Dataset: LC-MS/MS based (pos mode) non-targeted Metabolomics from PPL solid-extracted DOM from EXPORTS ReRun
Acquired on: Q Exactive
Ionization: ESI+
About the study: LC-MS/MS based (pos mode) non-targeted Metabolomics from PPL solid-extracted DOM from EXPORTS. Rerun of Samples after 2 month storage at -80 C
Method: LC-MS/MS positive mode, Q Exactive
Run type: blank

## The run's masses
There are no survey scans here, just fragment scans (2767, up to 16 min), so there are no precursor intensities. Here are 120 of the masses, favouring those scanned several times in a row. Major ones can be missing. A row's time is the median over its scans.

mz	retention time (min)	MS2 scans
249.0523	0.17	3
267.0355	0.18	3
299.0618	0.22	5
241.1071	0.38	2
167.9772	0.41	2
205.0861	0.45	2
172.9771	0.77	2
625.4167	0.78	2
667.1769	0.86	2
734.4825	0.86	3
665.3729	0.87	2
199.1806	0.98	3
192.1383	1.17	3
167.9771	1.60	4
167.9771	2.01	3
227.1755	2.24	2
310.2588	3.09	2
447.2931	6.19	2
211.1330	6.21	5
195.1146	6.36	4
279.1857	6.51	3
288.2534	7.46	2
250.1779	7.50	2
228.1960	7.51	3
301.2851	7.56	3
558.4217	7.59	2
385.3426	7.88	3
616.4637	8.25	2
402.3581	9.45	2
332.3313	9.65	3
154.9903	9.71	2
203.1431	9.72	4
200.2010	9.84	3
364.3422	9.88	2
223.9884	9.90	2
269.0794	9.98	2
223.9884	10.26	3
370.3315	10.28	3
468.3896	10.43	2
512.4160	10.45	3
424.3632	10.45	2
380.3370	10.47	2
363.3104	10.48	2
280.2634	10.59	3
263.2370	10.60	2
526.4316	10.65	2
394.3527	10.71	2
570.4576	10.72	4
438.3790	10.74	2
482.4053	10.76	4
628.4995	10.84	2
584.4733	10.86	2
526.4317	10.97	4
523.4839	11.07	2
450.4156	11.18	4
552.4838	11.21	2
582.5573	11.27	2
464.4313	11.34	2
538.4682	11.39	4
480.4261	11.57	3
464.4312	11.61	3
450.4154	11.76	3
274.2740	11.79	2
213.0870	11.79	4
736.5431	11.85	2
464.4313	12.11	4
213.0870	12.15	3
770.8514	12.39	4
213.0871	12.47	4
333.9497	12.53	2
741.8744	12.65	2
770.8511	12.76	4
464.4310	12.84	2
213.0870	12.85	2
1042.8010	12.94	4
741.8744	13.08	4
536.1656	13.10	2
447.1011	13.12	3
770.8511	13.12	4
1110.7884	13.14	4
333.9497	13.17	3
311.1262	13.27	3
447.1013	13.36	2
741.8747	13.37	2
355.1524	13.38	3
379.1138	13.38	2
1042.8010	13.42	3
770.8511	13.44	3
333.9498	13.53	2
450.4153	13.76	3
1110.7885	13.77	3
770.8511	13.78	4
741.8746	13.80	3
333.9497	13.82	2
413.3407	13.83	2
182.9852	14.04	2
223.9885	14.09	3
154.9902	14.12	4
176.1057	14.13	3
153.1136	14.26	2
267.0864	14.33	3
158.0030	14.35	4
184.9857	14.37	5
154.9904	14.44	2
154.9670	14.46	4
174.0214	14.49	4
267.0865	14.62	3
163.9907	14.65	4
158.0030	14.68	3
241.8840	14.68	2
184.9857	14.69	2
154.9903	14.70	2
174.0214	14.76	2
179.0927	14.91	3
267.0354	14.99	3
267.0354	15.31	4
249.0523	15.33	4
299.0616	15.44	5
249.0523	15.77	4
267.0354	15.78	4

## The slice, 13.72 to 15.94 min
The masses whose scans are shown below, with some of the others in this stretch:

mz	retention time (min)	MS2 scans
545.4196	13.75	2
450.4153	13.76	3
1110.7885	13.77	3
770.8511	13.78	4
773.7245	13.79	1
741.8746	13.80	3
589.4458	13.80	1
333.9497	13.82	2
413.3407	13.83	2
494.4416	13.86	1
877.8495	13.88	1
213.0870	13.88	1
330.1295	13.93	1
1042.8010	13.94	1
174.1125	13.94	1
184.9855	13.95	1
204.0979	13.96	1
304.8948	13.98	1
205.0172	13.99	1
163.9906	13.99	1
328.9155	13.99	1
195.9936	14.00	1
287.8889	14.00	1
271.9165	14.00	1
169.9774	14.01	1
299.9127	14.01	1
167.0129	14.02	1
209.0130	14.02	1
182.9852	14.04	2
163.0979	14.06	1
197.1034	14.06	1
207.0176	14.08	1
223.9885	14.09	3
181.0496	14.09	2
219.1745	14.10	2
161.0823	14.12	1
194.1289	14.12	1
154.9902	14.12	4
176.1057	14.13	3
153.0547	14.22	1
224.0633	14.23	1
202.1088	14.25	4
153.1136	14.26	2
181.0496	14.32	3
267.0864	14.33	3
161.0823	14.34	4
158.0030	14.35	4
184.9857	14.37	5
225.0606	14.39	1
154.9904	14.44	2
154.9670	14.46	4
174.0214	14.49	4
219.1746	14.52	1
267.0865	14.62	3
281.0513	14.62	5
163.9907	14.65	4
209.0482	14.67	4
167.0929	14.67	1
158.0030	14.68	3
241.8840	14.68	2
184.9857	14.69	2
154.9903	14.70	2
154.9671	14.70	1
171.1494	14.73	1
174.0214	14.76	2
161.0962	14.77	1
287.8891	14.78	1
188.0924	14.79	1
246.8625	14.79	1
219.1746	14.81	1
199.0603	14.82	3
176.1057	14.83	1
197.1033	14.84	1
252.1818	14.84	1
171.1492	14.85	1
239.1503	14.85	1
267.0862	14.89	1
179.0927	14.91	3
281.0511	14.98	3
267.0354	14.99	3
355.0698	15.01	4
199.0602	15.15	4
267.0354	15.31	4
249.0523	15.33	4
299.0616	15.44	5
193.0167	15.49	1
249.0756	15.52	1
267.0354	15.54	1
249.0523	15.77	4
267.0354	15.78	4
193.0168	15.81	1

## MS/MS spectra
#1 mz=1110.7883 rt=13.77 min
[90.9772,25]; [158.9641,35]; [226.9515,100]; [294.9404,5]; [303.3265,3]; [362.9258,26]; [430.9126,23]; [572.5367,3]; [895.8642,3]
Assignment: Likely salt cluster ion.

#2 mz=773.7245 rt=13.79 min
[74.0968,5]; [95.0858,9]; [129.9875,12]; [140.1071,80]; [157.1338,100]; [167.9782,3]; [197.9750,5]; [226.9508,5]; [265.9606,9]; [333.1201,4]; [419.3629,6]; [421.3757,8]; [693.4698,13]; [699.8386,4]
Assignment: By mass alone: 157.1338 C8H17N2O+, 140.1071 C8H14NO+, 95.0858 C7H11+, 74.0968 C4H12N+. Formula: undetermined. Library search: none.

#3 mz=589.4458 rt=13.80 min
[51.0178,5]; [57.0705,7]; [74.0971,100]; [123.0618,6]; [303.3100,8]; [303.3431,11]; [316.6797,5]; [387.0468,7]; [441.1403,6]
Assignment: By mass alone: 74.0971 C4H12N+, 57.0705 C4H9+. Formula: undetermined. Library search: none.

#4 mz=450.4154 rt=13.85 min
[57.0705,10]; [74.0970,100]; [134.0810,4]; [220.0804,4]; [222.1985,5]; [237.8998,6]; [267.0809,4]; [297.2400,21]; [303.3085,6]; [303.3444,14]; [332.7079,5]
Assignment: By mass alone: 74.0970 C4H12N+, 57.0705 C4H9+. Formula: undetermined. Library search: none.

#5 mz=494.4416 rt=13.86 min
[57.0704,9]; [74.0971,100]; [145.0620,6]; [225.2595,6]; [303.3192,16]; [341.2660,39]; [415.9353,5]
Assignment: By mass alone: 74.0971 C4H12N+, 57.0704 C4H9+. Formula: undetermined. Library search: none.

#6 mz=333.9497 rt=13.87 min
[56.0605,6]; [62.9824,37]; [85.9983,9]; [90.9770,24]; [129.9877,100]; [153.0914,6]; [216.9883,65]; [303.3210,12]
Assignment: Likely inorganic or metal-containing ion.

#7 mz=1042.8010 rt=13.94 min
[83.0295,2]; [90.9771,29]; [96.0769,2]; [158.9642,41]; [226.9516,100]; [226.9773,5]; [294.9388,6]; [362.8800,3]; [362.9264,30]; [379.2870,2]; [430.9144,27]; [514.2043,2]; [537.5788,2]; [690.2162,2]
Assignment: Likely salt cluster ion.

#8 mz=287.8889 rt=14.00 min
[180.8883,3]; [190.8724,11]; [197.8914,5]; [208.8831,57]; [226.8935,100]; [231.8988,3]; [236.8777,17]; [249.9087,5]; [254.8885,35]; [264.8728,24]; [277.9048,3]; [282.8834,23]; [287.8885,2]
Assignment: Likely inorganic or metal-containing ion.

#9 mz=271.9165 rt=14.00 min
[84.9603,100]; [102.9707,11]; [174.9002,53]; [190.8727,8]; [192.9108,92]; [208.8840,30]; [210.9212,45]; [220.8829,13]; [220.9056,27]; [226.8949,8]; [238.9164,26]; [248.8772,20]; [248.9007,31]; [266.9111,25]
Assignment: Likely inorganic or metal-containing ion.

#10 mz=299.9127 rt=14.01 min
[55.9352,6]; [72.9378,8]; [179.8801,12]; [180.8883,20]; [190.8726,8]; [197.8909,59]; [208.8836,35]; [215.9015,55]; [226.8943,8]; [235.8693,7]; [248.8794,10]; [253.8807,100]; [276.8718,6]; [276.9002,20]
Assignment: Likely inorganic or metal-containing ion.

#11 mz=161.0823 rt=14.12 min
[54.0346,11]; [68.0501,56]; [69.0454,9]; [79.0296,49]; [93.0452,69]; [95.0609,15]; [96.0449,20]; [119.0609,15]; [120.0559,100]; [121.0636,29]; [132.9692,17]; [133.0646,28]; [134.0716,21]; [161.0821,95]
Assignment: Ion formula C8H9N4+; adduct and structure open.
Peak formulas, by exact mass: 54.0346 C3H4N+; 68.0501 C4H6N+ (C4H3N3 lost); 69.0454 C3H5N2+ (C5H4N2 lost); 79.0296 C4H3N2+ (C4H6N2 lost); 93.0452 C5H5N2+ (C3H4N2 lost); 95.0609 C5H7N2+ (C3H2N2 lost); 119.0609 C7H7N2+ (CH2N2 lost); 120.0559 C6H6N3+ (C2H3N lost); 121.0636 C6H7N3+•; 133.0646 C7H7N3+•; 134.0716 C7H8N3+ (HCN lost); 161.0821 C8H9N4+ (precursor)

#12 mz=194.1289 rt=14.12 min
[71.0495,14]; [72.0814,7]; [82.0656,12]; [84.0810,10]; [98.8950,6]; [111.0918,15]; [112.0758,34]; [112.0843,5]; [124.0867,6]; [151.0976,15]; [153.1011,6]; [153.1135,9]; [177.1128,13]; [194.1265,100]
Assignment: By mass alone: 153.1135 C7H13N4+, 112.0758 C6H10NO+, 111.0918 C6H11N2+, 84.0810 C5H10N+, 82.0656 C5H8N+, 72.0814 C4H10N+, 71.0495 C4H7O+. Possible markers: 84.0810 (lysine or pipecolate immonium). Formula: undetermined. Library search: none.

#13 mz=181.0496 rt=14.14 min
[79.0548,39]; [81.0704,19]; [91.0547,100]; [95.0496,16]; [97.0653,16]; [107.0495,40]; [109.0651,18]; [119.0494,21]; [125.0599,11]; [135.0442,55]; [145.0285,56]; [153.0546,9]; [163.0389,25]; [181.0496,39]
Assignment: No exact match. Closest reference: Cantharidin, CC12C(=O)OC(=O)C1(C)C1CCC2O1 ([M+H]+ 197.0808), shifted by -16.0313 (-CH4). So [M+H]+ of C9H8O4. Treat the relationship as a lead only.
Peak formulas, by exact mass: 79.0548 C6H7+; 81.0704 C6H9+ (C3O4 lost); 91.0547 C7H7+ (C2H2O4 lost); 95.0496 C6H7O+ (C3H2O3 lost); 107.0495 C7H7O+ (C2H2O3 lost); 109.0651 C7H9O+ (C2O3 lost); 125.0599 C7H9O2+ (C2O2 lost); 135.0442 C8H7O2+ (CH2O2 lost); 153.0546 C8H9O3+ (CO lost); 163.0389 C9H7O3+ (H2O lost); 181.0496 C9H9O4+ (precursor)

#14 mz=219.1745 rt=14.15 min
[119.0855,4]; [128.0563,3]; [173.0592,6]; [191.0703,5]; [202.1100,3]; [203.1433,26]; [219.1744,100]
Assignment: Ion formula C15H23O+; adduct and structure open.
Peak formulas, by exact mass: 119.0855 C9H11+; 203.1433 C14H19O+ (CH4 lost); 219.1744 C15H23O+ (precursor)

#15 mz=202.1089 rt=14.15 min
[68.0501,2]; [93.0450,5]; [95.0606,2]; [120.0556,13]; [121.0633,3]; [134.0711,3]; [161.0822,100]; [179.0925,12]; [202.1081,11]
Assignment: Ion formula C10H12N5+; adduct and structure open.
Peak formulas, by exact mass: 93.0450 C5H5N2+; 120.0556 C6H6N3+ (C4H6N2 lost); 161.0822 C8H9N4+ (C2H3N lost); 202.1081 C10H12N5+ (precursor)

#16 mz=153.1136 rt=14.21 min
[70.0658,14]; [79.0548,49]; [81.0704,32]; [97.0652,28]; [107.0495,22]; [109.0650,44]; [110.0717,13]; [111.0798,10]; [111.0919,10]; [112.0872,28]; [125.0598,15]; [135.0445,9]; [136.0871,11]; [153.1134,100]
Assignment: Ion formula C7H13N4+; adduct and structure open.
Peak formulas, by exact mass: 70.0658 C4H8N+ (C3H5N3 lost); 110.0717 C5H8N3+ (C2H5N lost); 111.0919 C6H11N2+ (CH2N2 lost); 112.0872 C5H10N3+ (C2H3N lost); 136.0871 C7H10N3+ (NH3 lost); 153.1134 C7H13N4+ (precursor)

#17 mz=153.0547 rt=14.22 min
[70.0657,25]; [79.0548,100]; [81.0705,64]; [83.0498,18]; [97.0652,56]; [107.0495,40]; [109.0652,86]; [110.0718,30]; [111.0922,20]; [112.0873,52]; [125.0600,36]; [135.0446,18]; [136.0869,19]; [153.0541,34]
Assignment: Precursor loses CO to 125.0600, CO2 to 109.0652, CH2O2 to 107.0495, C2H2O3 to 79.0548. By mass alone: 125.0600 C7H9O2+, 109.0652 C7H9O+, 107.0495 C7H7O+, 97.0652 C6H9O+, 83.0498 C5H7O+, 81.0705 C6H9+, 79.0548 C6H7+. Formula: undetermined. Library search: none.

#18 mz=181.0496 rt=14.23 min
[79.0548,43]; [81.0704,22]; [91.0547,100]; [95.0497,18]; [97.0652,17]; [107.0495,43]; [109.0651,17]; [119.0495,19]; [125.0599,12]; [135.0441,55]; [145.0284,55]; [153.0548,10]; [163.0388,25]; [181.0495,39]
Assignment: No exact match. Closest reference: Cantharidin, CC12C(=O)OC(=O)C1(C)C1CCC2O1 ([M+H]+ 197.0808), shifted by -16.0313 (-CH4). Formula C9H8O4, [M+H]+. The scaffold is a hypothesis.
Peak formulas, by exact mass: 79.0548 C6H7+; 81.0704 C6H9+ (C3O4 lost); 91.0547 C7H7+ (C2H2O4 lost); 95.0497 C6H7O+ (C3H2O3 lost); 107.0495 C7H7O+ (C2H2O3 lost); 109.0651 C7H9O+ (C2O3 lost); 125.0599 C7H9O2+ (C2O2 lost); 135.0441 C8H7O2+ (CH2O2 lost); 153.0548 C8H9O3+ (CO lost); 163.0388 C9H7O3+ (H2O lost); 181.0495 C9H9O4+ (precursor)

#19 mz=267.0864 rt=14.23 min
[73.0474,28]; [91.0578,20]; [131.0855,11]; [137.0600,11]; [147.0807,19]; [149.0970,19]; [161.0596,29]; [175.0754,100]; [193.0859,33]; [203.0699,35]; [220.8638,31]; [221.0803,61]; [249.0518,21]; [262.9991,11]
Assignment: Likely formula C13H14O6 ([M+H]+, ion C13H15O6+).
Peak formulas, by exact mass: 131.0855 C10H11+; 137.0600 C8H9O2+; 147.0807 C10H11O+; 149.0970 C10H13O+; 161.0596 C10H9O2+; 175.0754 C11H11O2+ (C2H4O4 lost); 193.0859 C11H13O3+ (C2H2O3 lost); 203.0699 C12H11O3+ (CH2O2 + H2O lost)
Ranked candidates for C13H14O6 [M+H]+: 0.12 CC1=CC(C2CC(=O)OC2O)CC2C(=O)OC(=O)C12; 0.04 CC1CC2(CC(=O)OC(=O)C2)CC2C(=O)OC(=O)C12; 0.84 something else

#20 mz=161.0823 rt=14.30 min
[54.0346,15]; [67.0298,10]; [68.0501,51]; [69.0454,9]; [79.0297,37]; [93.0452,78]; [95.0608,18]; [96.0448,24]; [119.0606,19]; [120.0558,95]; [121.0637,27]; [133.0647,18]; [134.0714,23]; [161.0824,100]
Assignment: Ion formula C8H9N4+; adduct and structure open.
Peak formulas, by exact mass: 54.0346 C3H4N+; 67.0298 C3H3N2+ (C5H6N2 lost); 68.0501 C4H6N+ (C4H3N3 lost); 69.0454 C3H5N2+ (C5H4N2 lost); 79.0297 C4H3N2+ (C4H6N2 lost); 93.0452 C5H5N2+ (C3H4N2 lost); 95.0608 C5H7N2+ (C3H2N2 lost); 119.0606 C7H7N2+ (CH2N2 lost); 120.0558 C6H6N3+ (C2H3N lost); 121.0637 C6H7N3+•; 133.0647 C7H7N3+•; 134.0714 C7H8N3+ (HCN lost); 161.0824 C8H9N4+ (precursor)

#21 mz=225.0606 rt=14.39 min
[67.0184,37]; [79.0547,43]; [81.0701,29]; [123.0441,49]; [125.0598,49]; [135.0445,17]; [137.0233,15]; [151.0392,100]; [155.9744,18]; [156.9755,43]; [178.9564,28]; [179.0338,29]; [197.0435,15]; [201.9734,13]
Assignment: Formula: undetermined. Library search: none.

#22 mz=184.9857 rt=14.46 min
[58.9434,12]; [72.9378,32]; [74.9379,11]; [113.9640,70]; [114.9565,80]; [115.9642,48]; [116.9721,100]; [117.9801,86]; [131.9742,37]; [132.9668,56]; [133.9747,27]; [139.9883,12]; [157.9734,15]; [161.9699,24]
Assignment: Likely inorganic or metal-containing ion.

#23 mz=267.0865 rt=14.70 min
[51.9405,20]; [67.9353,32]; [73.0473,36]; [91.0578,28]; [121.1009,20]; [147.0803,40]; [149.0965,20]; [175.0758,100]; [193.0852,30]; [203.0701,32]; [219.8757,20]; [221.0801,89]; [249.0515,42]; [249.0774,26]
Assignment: Likely formula C13H14O6 ([M+H]+, ion C13H15O6+).

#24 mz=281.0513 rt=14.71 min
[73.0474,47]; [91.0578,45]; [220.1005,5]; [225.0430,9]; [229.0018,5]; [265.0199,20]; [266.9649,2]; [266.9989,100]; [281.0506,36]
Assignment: Likely siloxane background ion.

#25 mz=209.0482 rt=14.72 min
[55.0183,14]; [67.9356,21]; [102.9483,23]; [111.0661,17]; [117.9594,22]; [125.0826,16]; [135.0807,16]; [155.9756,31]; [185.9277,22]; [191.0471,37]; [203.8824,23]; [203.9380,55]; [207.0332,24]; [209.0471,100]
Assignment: By mass alone: 55.0183 C3H3O+. Formula: undetermined. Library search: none.

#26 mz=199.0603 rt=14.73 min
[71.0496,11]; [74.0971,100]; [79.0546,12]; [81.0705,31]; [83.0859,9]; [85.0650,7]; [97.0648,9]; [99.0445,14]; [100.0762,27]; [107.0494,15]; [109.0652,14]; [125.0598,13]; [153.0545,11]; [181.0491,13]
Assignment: Ion formula C9H11O5+; adduct and structure open.
Peak formulas, by exact mass: 71.0496 C4H7O+; 79.0546 C6H7+; 81.0705 C6H9+; 83.0859 C6H11+; 85.0650 C5H9O+; 97.0648 C6H9O+; 99.0445 C5H7O2+; 107.0494 C7H7O+ (C2H4O4 lost); 109.0652 C7H9O+ (C2H2O4 lost); 125.0598 C7H9O2+ (C2H2O3 lost); 153.0545 C8H9O3+ (CH2O2 lost); 181.0491 C9H9O4+ (H2O lost)

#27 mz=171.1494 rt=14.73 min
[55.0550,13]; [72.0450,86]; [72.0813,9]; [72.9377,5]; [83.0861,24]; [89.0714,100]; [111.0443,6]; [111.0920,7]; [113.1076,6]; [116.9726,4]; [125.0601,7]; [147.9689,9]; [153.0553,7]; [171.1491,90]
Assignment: Likely formula C9H18N2O ([M+H]+, ion C9H19N2O+).
Peak formulas, by exact mass: 55.0550 C4H7+; 72.0450 C3H6NO+ (C6H13N lost); 72.0813 C4H10N+ (C5H9NO lost); 83.0861 C6H11+ (C3H8N2O lost); 89.0714 C3H9N2O+ (C6H10 lost); 111.0920 C6H11N2+ (C3H8O lost); 113.1076 C6H13N2+ (C3H6O lost); 171.1491 C9H19N2O+ (precursor)
Ranked candidates for C9H18N2O [M+H]+: 0.19 3-Cyclohexyl-1,1-dimethylurea, CN(C)C(=O)NC1CCCCC1; 0.81 something else

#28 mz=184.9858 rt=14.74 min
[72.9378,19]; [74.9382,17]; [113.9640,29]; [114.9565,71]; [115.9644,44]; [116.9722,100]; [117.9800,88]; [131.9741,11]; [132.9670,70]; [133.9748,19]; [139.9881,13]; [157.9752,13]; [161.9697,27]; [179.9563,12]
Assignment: Likely inorganic or metal-containing ion.

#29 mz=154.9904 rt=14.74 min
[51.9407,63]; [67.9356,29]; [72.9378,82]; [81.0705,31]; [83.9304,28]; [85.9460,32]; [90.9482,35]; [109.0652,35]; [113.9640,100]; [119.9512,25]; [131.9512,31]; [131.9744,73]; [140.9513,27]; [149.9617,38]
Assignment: Likely inorganic or metal-containing ion.

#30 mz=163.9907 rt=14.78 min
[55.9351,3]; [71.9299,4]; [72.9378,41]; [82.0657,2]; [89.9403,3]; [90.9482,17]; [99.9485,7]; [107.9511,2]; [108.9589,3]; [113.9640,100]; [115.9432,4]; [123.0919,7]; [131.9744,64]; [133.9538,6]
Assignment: Likely inorganic or metal-containing ion.

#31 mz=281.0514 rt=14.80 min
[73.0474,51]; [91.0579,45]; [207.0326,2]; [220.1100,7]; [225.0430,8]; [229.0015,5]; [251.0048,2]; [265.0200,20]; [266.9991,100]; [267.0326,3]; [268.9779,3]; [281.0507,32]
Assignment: Likely siloxane background ion.

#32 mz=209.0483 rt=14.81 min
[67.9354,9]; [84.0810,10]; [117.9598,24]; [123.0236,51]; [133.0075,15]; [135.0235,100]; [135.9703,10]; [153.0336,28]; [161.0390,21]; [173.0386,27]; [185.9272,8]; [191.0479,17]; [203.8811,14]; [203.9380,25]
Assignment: Likely calcium adduct ion: CaC9H13O3+.

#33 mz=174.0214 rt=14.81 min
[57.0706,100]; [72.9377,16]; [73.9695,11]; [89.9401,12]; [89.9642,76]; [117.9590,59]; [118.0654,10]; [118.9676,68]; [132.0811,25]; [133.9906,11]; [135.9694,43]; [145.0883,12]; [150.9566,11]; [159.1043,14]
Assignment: Likely inorganic or metal-containing ion.

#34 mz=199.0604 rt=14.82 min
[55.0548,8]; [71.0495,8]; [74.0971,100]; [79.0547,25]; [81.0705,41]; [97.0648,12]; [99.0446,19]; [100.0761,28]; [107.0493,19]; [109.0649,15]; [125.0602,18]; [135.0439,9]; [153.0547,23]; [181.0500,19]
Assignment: Ion formula C9H11O5+; adduct and structure open.
Peak formulas, by exact mass: 55.0548 C4H7+; 71.0495 C4H7O+; 79.0547 C6H7+; 81.0705 C6H9+; 97.0648 C6H9O+; 99.0446 C5H7O2+; 107.0493 C7H7O+ (C2H4O4 lost); 109.0649 C7H9O+ (C2H2O4 lost); 125.0602 C7H9O2+ (C2H2O3 lost); 135.0439 C8H7O2+ (CH2O2 + H2O lost); 153.0547 C8H9O3+ (CH2O2 lost); 181.0500 C9H9O4+ (H2O lost)

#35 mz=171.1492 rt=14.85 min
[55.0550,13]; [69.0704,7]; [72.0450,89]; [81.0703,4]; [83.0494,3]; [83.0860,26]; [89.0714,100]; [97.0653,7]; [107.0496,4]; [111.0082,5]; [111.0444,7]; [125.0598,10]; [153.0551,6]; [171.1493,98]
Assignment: Likely formula C9H18N2O ([M+H]+, ion C9H19N2O+).
Peak formulas, by exact mass: 55.0550 C4H7+; 69.0704 C5H9+; 72.0450 C3H6NO+ (C6H13N lost); 81.0703 C6H9+ (C3H10N2O lost); 83.0860 C6H11+ (C3H8N2O lost); 89.0714 C3H9N2O+ (C6H10 lost); 97.0653 C6H9O+ (C3H10N2 lost); 171.1493 C9H19N2O+ (precursor)
Ranked candidates for C9H18N2O [M+H]+: 0.19 3-Cyclohexyl-1,1-dimethylurea, CN(C)C(=O)NC1CCCCC1; 0.81 something else

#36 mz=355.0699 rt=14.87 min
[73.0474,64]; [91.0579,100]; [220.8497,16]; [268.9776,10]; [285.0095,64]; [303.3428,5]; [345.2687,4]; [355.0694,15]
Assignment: Likely siloxane background ion.

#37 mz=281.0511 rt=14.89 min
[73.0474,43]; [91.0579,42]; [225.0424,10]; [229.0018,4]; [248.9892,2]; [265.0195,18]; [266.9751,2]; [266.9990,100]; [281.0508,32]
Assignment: Likely siloxane background ion.

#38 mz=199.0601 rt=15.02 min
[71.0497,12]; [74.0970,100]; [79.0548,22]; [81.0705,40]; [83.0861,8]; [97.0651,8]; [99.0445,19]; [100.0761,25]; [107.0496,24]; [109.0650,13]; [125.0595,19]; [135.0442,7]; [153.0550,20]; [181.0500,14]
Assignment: Ion formula C9H11O5+; adduct and structure open.
Peak formulas, by exact mass: 71.0497 C4H7O+; 79.0548 C6H7+; 81.0705 C6H9+; 83.0861 C6H11+; 97.0651 C6H9O+; 99.0445 C5H7O2+; 107.0496 C7H7O+ (C2H4O4 lost); 109.0650 C7H9O+ (C2H2O4 lost); 125.0595 C7H9O2+ (C2H2O3 lost); 135.0442 C8H7O2+ (CH2O2 + H2O lost); 153.0550 C8H9O3+ (CH2O2 lost); 181.0500 C9H9O4+ (H2O lost)

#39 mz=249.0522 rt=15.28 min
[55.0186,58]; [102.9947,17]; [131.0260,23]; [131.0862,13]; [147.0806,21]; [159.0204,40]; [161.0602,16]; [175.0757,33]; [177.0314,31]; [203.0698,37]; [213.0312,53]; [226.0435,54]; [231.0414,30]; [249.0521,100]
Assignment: [M+H-H2O]+ of C9H15O7P; a weak lead is 3-[bis(2-carboxyethyl)phosphoryl]propanoic acid, O=C(O)CCP(=O)(CCC(=O)O)CCC(=O)O or something close to it.
Peak formulas, by exact mass: 55.0186 C3H3O+; 159.0204 C6H8O3P+ (C3H6O3 lost); 177.0314 C6H10O4P+ (C3H4O2 lost); 213.0312 C9H10O4P+ (2 H2O lost); 231.0414 C9H12O5P+ (H2O lost); 249.0521 C9H14O6P+ (precursor)
Ranked candidates for C9H15O7P [M+H-H2O]+: 0.32 3-[bis(2-carboxyethyl)phosphoryl]propanoic acid, O=C(O)CCP(=O)(CCC(=O)O)CCC(=O)O; 0.68 something else

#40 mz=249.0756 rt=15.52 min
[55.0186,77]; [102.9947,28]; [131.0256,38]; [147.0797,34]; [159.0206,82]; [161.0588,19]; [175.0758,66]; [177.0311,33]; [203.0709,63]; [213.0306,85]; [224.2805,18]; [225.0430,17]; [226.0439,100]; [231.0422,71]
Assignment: Ion formula probably C13H13O5+. Some main peaks are unassigned, so the spectrum may be mixed.

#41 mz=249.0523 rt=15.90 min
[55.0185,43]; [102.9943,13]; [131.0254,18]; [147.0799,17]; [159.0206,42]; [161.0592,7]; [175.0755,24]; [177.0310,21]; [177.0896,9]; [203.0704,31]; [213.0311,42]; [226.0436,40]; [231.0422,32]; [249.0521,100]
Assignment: [M+H-H2O]+ of C9H15O7P; a weak lead is 3-[bis(2-carboxyethyl)phosphoryl]propanoic acid, O=C(O)CCP(=O)(CCC(=O)O)CCC(=O)O or something close to it.
Peak formulas, by exact mass: 55.0185 C3H3O+; 159.0206 C6H8O3P+ (C3H6O3 lost); 177.0310 C6H10O4P+ (C3H4O2 lost); 213.0311 C9H10O4P+ (2 H2O lost); 231.0422 C9H12O5P+ (H2O lost); 249.0521 C9H14O6P+ (precursor)
Ranked candidates for C9H15O7P [M+H-H2O]+: 0.32 3-[bis(2-carboxyethyl)phosphoryl]propanoic acid, O=C(O)CCP(=O)(CCC(=O)O)CCC(=O)O; 0.68 something else

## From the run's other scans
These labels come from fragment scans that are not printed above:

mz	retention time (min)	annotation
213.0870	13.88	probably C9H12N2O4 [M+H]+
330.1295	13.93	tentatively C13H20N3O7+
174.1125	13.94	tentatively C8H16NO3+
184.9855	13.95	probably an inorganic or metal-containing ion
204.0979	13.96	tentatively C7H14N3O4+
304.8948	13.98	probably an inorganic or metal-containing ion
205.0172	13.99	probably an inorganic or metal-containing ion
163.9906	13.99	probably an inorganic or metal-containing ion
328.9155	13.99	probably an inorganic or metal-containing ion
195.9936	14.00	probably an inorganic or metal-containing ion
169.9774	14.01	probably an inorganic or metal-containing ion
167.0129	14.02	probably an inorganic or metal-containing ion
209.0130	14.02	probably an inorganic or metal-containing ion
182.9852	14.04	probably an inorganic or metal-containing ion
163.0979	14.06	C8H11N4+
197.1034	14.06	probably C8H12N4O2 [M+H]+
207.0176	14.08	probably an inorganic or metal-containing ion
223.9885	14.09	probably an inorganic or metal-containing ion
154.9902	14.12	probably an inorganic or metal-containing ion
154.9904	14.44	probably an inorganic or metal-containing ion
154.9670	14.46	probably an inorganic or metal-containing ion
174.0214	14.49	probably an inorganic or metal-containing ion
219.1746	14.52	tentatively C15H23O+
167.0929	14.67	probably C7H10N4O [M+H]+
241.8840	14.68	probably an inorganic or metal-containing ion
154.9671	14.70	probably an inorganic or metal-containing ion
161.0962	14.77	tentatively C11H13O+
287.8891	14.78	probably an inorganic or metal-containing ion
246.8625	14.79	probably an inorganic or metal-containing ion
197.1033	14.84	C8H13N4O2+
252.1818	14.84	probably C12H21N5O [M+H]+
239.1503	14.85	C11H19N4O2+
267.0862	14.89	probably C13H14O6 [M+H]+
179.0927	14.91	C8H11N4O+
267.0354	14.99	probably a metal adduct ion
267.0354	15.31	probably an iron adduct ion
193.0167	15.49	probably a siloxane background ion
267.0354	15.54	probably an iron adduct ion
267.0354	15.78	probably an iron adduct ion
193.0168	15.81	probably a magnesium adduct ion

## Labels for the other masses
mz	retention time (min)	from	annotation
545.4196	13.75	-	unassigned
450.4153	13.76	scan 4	unassigned
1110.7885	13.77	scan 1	probably a salt cluster ion
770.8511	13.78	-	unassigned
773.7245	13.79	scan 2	unassigned
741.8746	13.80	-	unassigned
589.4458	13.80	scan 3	unassigned
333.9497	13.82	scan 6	probably an inorganic or metal-containing ion
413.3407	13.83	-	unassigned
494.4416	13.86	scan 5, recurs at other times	unassigned (perhaps background, or a peak's tail)
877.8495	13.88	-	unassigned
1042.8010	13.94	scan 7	probably a salt cluster ion
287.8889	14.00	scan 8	probably an inorganic or metal-containing ion
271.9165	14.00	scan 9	probably an inorganic or metal-containing ion
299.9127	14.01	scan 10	probably an inorganic or metal-containing ion
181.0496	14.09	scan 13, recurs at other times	probably C9H8O4 [M+H]+ (perhaps background, or a peak's tail)
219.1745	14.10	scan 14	C15H23O+
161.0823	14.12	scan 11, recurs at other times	C8H9N4+ (perhaps background, or a peak's tail)
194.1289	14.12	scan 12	unassigned
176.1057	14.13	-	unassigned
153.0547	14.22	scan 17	unassigned
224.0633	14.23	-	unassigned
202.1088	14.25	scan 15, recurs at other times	C10H12N5+ (perhaps background, or a peak's tail)
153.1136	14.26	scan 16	C7H13N4+
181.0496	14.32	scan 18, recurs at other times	probably C9H8O4 [M+H]+ (perhaps background, or a peak's tail)
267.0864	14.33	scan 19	probably C13H14O6 [M+H]+
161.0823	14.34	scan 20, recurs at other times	C8H9N4+ (perhaps background, or a peak's tail)
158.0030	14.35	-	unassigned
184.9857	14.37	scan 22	probably an inorganic or metal-containing ion
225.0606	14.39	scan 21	unassigned
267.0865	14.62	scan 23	probably C13H14O6 [M+H]+
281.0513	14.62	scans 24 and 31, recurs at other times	probably a siloxane background ion (perhaps background, or a peak's tail)
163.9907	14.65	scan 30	probably an inorganic or metal-containing ion
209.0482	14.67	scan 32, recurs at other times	probably a calcium adduct ion (perhaps background, or a peak's tail)
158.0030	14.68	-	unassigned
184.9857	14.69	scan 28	probably an inorganic or metal-containing ion
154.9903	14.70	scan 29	probably an inorganic or metal-containing ion
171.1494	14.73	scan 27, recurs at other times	probably C9H18N2O [M+H]+ (perhaps background, or a peak's tail)
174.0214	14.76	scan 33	probably an inorganic or metal-containing ion
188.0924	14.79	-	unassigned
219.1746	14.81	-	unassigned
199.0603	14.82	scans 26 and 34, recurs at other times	C9H11O5+ (perhaps background, or a peak's tail)
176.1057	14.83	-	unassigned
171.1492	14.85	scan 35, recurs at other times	probably C9H18N2O [M+H]+ (perhaps background, or a peak's tail)
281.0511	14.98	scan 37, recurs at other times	probably a siloxane background ion (perhaps background, or a peak's tail)
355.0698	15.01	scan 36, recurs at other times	probably a siloxane background ion (perhaps background, or a peak's tail)
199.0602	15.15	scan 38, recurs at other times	C9H11O5+ (perhaps background, or a peak's tail)
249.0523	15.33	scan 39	tentatively 3-[bis(2-carboxyethyl)phosphoryl]propanoic acid or an isomer, C9H15O7P [M+H-H2O]+
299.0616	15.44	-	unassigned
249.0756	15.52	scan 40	tentatively C13H13O5+ (the spectrum may be mixed)
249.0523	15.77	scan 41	tentatively 3-[bis(2-carboxyethyl)phosphoryl]propanoic acid or an isomer, C9H15O7P [M+H-H2O]+